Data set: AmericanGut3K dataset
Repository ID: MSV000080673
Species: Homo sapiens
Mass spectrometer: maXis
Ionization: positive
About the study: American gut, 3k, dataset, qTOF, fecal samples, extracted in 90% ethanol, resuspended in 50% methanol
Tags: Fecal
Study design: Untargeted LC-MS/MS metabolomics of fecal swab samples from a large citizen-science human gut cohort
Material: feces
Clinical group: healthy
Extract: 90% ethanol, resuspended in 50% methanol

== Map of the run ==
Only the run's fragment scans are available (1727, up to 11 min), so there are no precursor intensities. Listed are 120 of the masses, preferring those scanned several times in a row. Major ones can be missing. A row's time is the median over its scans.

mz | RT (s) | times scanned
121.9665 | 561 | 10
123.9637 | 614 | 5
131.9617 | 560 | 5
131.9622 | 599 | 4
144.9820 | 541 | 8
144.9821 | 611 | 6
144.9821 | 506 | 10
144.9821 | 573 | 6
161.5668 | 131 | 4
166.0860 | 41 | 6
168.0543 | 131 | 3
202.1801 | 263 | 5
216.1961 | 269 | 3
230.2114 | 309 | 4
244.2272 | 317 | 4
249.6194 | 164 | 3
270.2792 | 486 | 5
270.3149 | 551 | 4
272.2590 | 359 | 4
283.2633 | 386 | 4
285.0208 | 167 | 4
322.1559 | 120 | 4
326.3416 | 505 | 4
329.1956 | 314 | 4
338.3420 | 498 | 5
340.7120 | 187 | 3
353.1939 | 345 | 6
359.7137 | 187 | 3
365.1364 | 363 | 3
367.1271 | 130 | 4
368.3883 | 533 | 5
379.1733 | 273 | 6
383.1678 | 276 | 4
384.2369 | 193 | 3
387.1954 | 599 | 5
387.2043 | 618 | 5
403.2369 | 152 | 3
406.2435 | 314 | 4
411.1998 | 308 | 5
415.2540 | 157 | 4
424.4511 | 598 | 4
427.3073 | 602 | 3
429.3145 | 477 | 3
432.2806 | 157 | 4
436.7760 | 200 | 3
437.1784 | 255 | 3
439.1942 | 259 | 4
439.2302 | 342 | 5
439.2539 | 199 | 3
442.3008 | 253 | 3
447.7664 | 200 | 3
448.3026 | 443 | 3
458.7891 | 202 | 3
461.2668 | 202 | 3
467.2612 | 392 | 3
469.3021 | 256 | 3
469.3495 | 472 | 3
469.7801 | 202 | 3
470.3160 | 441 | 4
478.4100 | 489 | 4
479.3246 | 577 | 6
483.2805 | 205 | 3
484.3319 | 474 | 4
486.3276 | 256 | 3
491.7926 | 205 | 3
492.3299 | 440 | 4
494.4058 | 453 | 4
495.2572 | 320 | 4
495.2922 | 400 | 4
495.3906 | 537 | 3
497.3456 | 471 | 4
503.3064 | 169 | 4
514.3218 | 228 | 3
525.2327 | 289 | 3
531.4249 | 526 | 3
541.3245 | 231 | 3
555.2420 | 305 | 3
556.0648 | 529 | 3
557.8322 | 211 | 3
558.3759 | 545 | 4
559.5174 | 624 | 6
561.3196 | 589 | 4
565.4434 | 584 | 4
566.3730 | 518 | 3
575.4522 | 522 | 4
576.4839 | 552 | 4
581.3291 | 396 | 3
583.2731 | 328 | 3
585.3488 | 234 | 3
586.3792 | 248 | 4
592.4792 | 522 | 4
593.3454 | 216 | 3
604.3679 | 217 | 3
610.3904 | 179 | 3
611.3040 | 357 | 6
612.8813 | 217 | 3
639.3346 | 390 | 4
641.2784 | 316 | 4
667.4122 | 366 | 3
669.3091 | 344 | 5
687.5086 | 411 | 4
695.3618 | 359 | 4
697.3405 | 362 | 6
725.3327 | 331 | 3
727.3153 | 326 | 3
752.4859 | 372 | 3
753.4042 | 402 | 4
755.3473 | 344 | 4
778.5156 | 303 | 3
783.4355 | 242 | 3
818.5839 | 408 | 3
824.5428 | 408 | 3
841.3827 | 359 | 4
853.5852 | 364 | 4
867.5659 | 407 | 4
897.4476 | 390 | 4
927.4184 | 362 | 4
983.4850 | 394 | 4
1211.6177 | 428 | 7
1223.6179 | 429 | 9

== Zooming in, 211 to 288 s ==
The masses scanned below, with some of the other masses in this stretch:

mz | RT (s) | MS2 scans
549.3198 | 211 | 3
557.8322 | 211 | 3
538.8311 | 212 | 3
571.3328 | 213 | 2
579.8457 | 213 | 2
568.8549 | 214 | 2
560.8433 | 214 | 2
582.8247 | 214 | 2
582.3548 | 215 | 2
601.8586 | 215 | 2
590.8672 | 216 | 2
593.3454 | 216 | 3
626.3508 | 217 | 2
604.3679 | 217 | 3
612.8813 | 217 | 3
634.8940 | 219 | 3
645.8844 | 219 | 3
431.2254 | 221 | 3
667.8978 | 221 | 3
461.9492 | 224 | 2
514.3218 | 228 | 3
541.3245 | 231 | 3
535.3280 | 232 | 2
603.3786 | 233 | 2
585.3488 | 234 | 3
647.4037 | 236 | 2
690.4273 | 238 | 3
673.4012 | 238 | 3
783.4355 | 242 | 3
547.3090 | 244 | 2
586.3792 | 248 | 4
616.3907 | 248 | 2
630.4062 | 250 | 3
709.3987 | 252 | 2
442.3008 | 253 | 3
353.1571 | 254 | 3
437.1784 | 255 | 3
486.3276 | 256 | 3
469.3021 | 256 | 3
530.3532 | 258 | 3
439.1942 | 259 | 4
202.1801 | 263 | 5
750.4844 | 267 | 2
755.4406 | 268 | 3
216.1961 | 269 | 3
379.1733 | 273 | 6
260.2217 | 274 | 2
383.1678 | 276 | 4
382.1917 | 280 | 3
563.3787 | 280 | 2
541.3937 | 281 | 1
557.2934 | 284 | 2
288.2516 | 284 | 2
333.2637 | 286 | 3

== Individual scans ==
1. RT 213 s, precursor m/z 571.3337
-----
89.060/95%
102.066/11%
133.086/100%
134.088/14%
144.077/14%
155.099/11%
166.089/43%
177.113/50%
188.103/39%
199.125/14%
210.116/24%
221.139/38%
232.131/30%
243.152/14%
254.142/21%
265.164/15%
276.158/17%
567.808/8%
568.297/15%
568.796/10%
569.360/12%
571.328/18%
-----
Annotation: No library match. Formula: undetermined. Fragments with one fitting formula: 89.060 C4H9O2+. Commonly read as 89.060 (polyethylene glycol unit), though other structures fit.

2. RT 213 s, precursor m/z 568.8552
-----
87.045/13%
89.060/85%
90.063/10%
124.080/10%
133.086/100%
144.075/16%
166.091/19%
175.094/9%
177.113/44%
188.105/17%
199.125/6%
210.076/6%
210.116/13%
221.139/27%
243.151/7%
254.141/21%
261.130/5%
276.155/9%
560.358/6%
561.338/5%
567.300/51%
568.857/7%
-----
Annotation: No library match. Formula: undetermined. Fragments with one fitting formula: 89.060 C4H9O2+, 87.045 C4H7O2+. Commonly read as 89.060 (polyethylene glycol unit), though other structures fit.

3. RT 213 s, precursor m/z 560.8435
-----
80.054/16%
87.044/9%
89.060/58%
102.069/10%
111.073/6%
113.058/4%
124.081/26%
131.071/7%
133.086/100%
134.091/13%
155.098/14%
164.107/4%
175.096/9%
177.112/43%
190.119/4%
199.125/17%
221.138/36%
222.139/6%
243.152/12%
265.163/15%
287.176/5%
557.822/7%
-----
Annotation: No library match. Formula: undetermined. Fragments with one fitting formula: 131.071 C6H11O3+, 89.060 C4H9O2+, 87.044 C4H7O2+. Commonly read as 89.060 (polyethylene glycol unit), though other structures fit.

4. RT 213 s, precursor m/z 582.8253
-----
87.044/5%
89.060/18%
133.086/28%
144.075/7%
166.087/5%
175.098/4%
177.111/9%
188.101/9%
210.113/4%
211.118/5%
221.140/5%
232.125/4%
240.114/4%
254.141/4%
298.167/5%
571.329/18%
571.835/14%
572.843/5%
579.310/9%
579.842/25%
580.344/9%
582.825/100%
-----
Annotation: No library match. Formula: undetermined. Fragments with one fitting formula: 89.060 C4H9O2+, 87.044 C4H7O2+. Commonly read as 89.060 (polyethylene glycol unit), though other structures fit.

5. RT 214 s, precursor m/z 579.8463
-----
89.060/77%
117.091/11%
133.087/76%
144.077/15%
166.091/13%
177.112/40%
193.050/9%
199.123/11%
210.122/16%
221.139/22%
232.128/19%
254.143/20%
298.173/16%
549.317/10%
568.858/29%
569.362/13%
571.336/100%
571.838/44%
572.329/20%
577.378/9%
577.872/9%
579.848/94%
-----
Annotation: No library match. Formula: undetermined. Fragments with one fitting formula: 89.060 C4H9O2+. Commonly read as 89.060 (polyethylene glycol unit), though other structures fit.

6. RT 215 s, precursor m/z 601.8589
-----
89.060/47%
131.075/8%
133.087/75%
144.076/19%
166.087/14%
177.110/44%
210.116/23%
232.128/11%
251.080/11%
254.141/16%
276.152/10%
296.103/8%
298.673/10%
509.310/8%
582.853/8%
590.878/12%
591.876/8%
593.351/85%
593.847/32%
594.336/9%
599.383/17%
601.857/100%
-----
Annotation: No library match. Formula: undetermined. Fragments with one fitting formula: 89.060 C4H9O2+. Commonly read as 89.060 (polyethylene glycol unit), though other structures fit.

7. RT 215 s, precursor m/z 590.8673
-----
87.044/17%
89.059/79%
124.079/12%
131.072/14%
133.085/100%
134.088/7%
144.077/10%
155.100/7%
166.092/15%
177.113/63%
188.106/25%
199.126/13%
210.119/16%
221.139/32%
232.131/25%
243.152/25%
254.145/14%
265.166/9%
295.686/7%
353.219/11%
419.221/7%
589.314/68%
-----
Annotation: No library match. Formula: undetermined. Fragments with one fitting formula: 89.059 C4H9O2+, 87.044 C4H7O2+. Commonly read as 89.059 (polyethylene glycol unit), though other structures fit.

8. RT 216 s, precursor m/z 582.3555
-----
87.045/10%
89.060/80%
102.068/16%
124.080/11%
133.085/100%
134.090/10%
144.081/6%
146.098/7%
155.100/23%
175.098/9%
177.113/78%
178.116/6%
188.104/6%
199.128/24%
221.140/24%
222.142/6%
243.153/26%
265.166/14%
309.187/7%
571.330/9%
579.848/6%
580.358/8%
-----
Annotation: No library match. Formula: undetermined. Fragments with one fitting formula: 144.081 C10H10N+, 89.060 C4H9O2+. Commonly read as 89.060 (polyethylene glycol unit), though other structures fit.

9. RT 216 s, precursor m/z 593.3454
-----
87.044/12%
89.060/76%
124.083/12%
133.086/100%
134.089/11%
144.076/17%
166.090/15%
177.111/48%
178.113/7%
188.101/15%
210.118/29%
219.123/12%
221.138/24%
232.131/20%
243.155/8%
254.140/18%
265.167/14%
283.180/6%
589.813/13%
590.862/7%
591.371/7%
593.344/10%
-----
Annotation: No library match. Formula: undetermined. Fragments with one fitting formula: 144.076 C5H10N3O2+, 89.060 C4H9O2+, 87.044 C4H7O2+. Commonly read as 89.060 (polyethylene glycol unit), though other structures fit.

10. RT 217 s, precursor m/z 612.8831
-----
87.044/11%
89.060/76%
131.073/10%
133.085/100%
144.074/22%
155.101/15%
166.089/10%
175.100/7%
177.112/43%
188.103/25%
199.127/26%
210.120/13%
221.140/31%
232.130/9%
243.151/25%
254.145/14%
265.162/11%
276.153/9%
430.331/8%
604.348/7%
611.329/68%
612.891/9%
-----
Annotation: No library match. Formula: undetermined. Fragments with one fitting formula: 89.060 C4H9O2+, 87.044 C4H7O2+. Commonly read as 89.060 (polyethylene glycol unit), though other structures fit.

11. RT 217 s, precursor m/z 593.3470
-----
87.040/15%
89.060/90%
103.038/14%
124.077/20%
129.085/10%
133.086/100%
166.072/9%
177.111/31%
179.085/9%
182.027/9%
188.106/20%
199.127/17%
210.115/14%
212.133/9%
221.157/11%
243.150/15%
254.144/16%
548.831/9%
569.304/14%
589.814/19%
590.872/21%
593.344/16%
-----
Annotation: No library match. Formula: undetermined. Fragments with one fitting formula: 103.038 C4H7O3+, 89.060 C4H9O2+. Commonly read as 89.060 (polyethylene glycol unit), though other structures fit.

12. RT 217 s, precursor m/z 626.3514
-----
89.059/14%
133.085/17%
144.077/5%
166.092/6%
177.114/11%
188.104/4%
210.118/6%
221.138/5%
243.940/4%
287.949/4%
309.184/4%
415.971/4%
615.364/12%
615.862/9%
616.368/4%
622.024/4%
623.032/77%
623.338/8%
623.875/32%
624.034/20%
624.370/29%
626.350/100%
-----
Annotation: Best ion formula, uncertain: C30H53NNaO11+. Another ion of the same compound would help confirm this. Much of the strong signal is not assigned to this ion.

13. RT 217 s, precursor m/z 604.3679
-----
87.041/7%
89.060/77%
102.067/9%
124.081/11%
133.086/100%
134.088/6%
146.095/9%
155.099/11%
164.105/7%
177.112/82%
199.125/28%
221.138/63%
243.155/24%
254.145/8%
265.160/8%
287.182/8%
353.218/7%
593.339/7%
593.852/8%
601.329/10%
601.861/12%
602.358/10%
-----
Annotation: Best ion formula, uncertain: C30H54NO11+. A better scan would help confirm this. (p = 0.89).
Peaks: m/z 89.060 C4H9O2+; m/z 146.095 C10H12N+; m/z 177.112 C8H17O4+; m/z 221.138 C10H21O5+; m/z 353.218 C16H33O8+

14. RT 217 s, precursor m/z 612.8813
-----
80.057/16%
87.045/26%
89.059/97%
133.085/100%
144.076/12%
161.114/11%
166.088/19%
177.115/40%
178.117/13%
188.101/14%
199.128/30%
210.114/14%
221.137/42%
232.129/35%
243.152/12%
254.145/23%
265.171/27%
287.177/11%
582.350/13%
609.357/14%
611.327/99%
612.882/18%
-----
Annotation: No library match. Formula: undetermined. Fragments with one fitting formula: 144.076 C5H10N3O2+, 89.059 C4H9O2+, 87.045 C4H7O2+. Commonly read as 89.059 (polyethylene glycol unit), though other structures fit.

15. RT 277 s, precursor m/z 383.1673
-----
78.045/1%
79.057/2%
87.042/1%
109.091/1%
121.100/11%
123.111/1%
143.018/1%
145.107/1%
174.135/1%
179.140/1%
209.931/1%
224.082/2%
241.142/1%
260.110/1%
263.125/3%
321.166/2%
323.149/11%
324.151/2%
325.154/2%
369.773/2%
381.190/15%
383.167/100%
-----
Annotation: Best ion formula, uncertain: C17H28NaO8+. A better scan would help confirm this. (p = 0.80).
Peaks: m/z 121.100 C9H13+; m/z 179.140 C10H20NaO+; m/z 263.125 C13H20NaO4+ (C4H8O4 lost); m/z 321.166 C16H26NaO5+ (CH2O3 lost); m/z 323.149 C17H23O6+; m/z 383.167 precursor

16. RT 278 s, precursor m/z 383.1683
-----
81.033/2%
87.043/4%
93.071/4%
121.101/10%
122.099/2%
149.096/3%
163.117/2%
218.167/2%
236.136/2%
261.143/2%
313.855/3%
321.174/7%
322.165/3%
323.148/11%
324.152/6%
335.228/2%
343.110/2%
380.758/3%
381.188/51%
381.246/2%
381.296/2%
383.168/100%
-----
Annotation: Best ion formula, uncertain: C17H28NaO8+. A better scan would help confirm this.

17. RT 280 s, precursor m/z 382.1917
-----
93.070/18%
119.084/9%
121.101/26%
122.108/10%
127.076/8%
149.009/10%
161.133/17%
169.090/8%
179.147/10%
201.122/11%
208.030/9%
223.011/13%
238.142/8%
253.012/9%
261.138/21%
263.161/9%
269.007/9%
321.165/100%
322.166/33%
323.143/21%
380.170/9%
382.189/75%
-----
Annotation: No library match. Formula: undetermined. Fragments with one fitting formula: 161.133 C12H17+, 121.101 C9H13+, 93.070 C7H9+.

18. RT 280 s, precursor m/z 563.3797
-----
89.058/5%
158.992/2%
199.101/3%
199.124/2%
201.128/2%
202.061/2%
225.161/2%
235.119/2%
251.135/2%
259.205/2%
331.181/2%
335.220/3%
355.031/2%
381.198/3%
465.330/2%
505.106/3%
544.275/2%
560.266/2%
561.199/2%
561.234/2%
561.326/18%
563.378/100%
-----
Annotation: Best ion formula, uncertain: C27H56NaO10+. Another ion of the same compound would help confirm this.

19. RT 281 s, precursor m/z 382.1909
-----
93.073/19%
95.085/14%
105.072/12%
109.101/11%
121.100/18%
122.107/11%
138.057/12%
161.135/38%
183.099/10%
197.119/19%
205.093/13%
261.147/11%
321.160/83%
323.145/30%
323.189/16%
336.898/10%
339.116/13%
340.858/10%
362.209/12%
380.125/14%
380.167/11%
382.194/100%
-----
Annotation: Best ion formula, uncertain: C22H25FN3O2+. A better scan would help confirm this. (p = 0.76).
Structure candidates for C22H24FN3O2 [M+H]+, most likely first: Benperidol, O=C(CCCN1CCC(n2c(=O)[nH]c3ccccc32)CC1)c1ccc(F)cc1: 0.16; other: 0.84
Peaks: m/z 95.085 C7H11+; m/z 109.101 C8H13+; m/z 121.100 C9H13+; m/z 183.099 C8H13N3O2+•; m/z 261.147 C14H19N3O2+•; m/z 321.160 C20H21N2O2+ (C2H4FN lost); m/z 323.145 C21H20FO2+ (CH5N3 lost); m/z 323.189 C21H25NO2+•; m/z 382.194 precursor

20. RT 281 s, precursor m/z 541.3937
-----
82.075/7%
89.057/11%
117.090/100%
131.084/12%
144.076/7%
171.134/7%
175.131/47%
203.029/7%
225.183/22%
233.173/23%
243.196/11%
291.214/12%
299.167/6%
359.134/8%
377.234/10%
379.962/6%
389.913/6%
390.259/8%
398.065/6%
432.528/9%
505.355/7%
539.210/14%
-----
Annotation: Likely PPG (9), CC(O)COC(C)COC(C)COC(C)COC(C)COC(C)COC(C)COC(C)COC(C)CO (C27H56O10, [M+H]+). (p = 0.83).
Structure candidates for C27H56O10 [M+H]+, most likely first: PPG (9), CC(O)COC(C)COC(C)COC(C)COC(C)COC(C)COC(C)COC(C)COC(C)CO: 0.83; other: 0.17
Peaks: m/z 117.090 C6H13O2+; m/z 175.131 C9H19O3+; m/z 225.183 C14H25O2+; m/z 233.173 C12H25O4+; m/z 243.196 C14H27O3+

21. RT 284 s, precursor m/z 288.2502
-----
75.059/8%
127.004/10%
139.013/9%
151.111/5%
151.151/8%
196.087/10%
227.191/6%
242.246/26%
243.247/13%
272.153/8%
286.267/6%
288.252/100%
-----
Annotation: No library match. Formula: undetermined. Neutral losses: CH2O2 to 242.246.

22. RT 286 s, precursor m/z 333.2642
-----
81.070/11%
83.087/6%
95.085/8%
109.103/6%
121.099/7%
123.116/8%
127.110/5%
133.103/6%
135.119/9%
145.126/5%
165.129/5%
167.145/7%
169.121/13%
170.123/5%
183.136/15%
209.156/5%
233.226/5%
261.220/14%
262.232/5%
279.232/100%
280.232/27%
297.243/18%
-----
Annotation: Ion C18H37O5+, likely [M+H]+ of C18H36O5; structure open. A better scan would help confirm this. (p = 0.76).
Structure candidates for C18H36O5 [M+H]+, most likely first: Isophloionolic acid, O=C(O)CCCCCCCC(O)C(O)CCCCCCCCO: 0.13; 9,10,13-trihydroxystearic acid, CCCCCC(O)CCC(O)C(O)CCCCCCCC(=O)O: 0.05; 9,10,12-trihydroxyoctadecanoic acid, CCCCCCC(O)CC(O)C(O)CCCCCCCC(=O)O: 0.04; other: 0.78
Peaks: m/z 81.070 C6H9+; m/z 95.085 C7H11+; m/z 123.116 C9H15+; m/z 169.121 C10H17O2+; m/z 233.226 C17H29+; m/z 261.220 C18H29O+; m/z 279.232 C18H31O2+ (3 H2O lost); m/z 297.243 C18H33O3+ (2 H2O lost)

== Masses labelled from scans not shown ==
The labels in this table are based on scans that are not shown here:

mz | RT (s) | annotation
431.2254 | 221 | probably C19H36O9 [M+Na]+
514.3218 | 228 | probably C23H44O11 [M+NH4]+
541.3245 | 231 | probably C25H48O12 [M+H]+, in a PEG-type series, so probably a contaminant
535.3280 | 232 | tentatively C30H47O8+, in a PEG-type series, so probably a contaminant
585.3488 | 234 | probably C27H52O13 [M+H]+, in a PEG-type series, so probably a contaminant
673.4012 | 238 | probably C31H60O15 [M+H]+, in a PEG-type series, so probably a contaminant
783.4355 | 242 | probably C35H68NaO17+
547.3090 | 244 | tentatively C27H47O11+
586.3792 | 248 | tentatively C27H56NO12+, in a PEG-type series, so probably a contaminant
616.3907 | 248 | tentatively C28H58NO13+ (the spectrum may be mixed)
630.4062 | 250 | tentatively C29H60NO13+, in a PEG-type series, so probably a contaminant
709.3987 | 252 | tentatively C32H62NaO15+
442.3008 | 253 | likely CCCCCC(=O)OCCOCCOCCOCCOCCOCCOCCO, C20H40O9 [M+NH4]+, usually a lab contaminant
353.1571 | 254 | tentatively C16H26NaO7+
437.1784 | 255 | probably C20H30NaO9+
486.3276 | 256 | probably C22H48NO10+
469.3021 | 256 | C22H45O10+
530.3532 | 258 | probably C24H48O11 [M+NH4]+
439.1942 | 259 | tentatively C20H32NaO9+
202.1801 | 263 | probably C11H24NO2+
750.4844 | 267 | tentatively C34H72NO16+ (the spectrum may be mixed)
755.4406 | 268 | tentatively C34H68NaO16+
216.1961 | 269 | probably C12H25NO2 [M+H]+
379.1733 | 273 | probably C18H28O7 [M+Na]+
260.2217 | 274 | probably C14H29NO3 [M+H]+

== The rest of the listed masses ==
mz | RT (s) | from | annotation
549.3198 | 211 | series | likely a PEG-type polymer or detergent, one of a series with steps of C2H4O
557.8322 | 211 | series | likely a PEG-type polymer or detergent, one of a series with steps of C2H4O
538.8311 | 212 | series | likely a PEG-type polymer or detergent, one of a series with steps of C2H4O
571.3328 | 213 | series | likely a PEG-type polymer or detergent, one of a series with steps of C2H4O
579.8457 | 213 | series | likely a PEG-type polymer or detergent, one of a series with steps of C2H4O
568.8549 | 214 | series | likely a PEG-type polymer or detergent, one of a series with steps of C2H4O
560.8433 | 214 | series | likely a PEG-type polymer or detergent, one of a series with steps of C2H4O
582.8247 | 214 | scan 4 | unassigned
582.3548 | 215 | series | likely a PEG-type polymer or detergent, one of a series with steps of C2H4O
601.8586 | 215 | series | likely a PEG-type polymer or detergent, one of a series with steps of C2H4O
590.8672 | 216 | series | likely a PEG-type polymer or detergent, one of a series with steps of C2H4O
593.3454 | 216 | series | likely a PEG-type polymer or detergent, one of a series with steps of C2H4O
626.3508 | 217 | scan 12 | tentatively C30H53NNaO11+ (the spectrum may be mixed)
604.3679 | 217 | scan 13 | tentatively C30H54NO11+, in a PEG-type series, so probably a contaminant
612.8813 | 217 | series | likely a PEG-type polymer or detergent, one of a series with steps of C2H4O
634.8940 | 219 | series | likely a PEG-type polymer or detergent, one of a series with steps of C2H4O
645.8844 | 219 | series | likely a PEG-type polymer or detergent, one of a series with steps of C2H4O
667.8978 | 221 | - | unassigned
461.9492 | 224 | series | likely a PEG-type polymer or detergent, one of a series with steps of C2H4O
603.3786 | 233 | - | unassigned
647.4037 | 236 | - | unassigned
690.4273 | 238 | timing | probably [M+NH4]+ of the molecule that gives 673.4012 (C31H60O15), in a PEG-type series, so probably a contaminant
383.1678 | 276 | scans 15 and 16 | tentatively C17H28NaO8+
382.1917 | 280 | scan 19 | tentatively C22H25FN3O2+
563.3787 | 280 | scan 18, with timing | probably [M+Na]+ of the molecule that gives 541.3937 (likely PPG (9)), usually a lab contaminant
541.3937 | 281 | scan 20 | likely PPG (9), C27H56O10 [M+H]+, usually a lab contaminant
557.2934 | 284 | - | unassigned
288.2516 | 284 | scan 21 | unassigned
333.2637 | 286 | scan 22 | probably C18H36O5 [M+H]+

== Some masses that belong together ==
- At 238 s, 2 masses probably come from one molecule, C31H60O15, in a PEG-type series, so probably a contaminant: 673.4012 [M+H]+ and 690.4273 [M+NH4]+.
- At 281 s, 2 masses probably come from one molecule, likely PPG (9) (C27H56O10), usually a lab contaminant: 541.3937 [M+H]+ and 563.3787 [M+Na]+.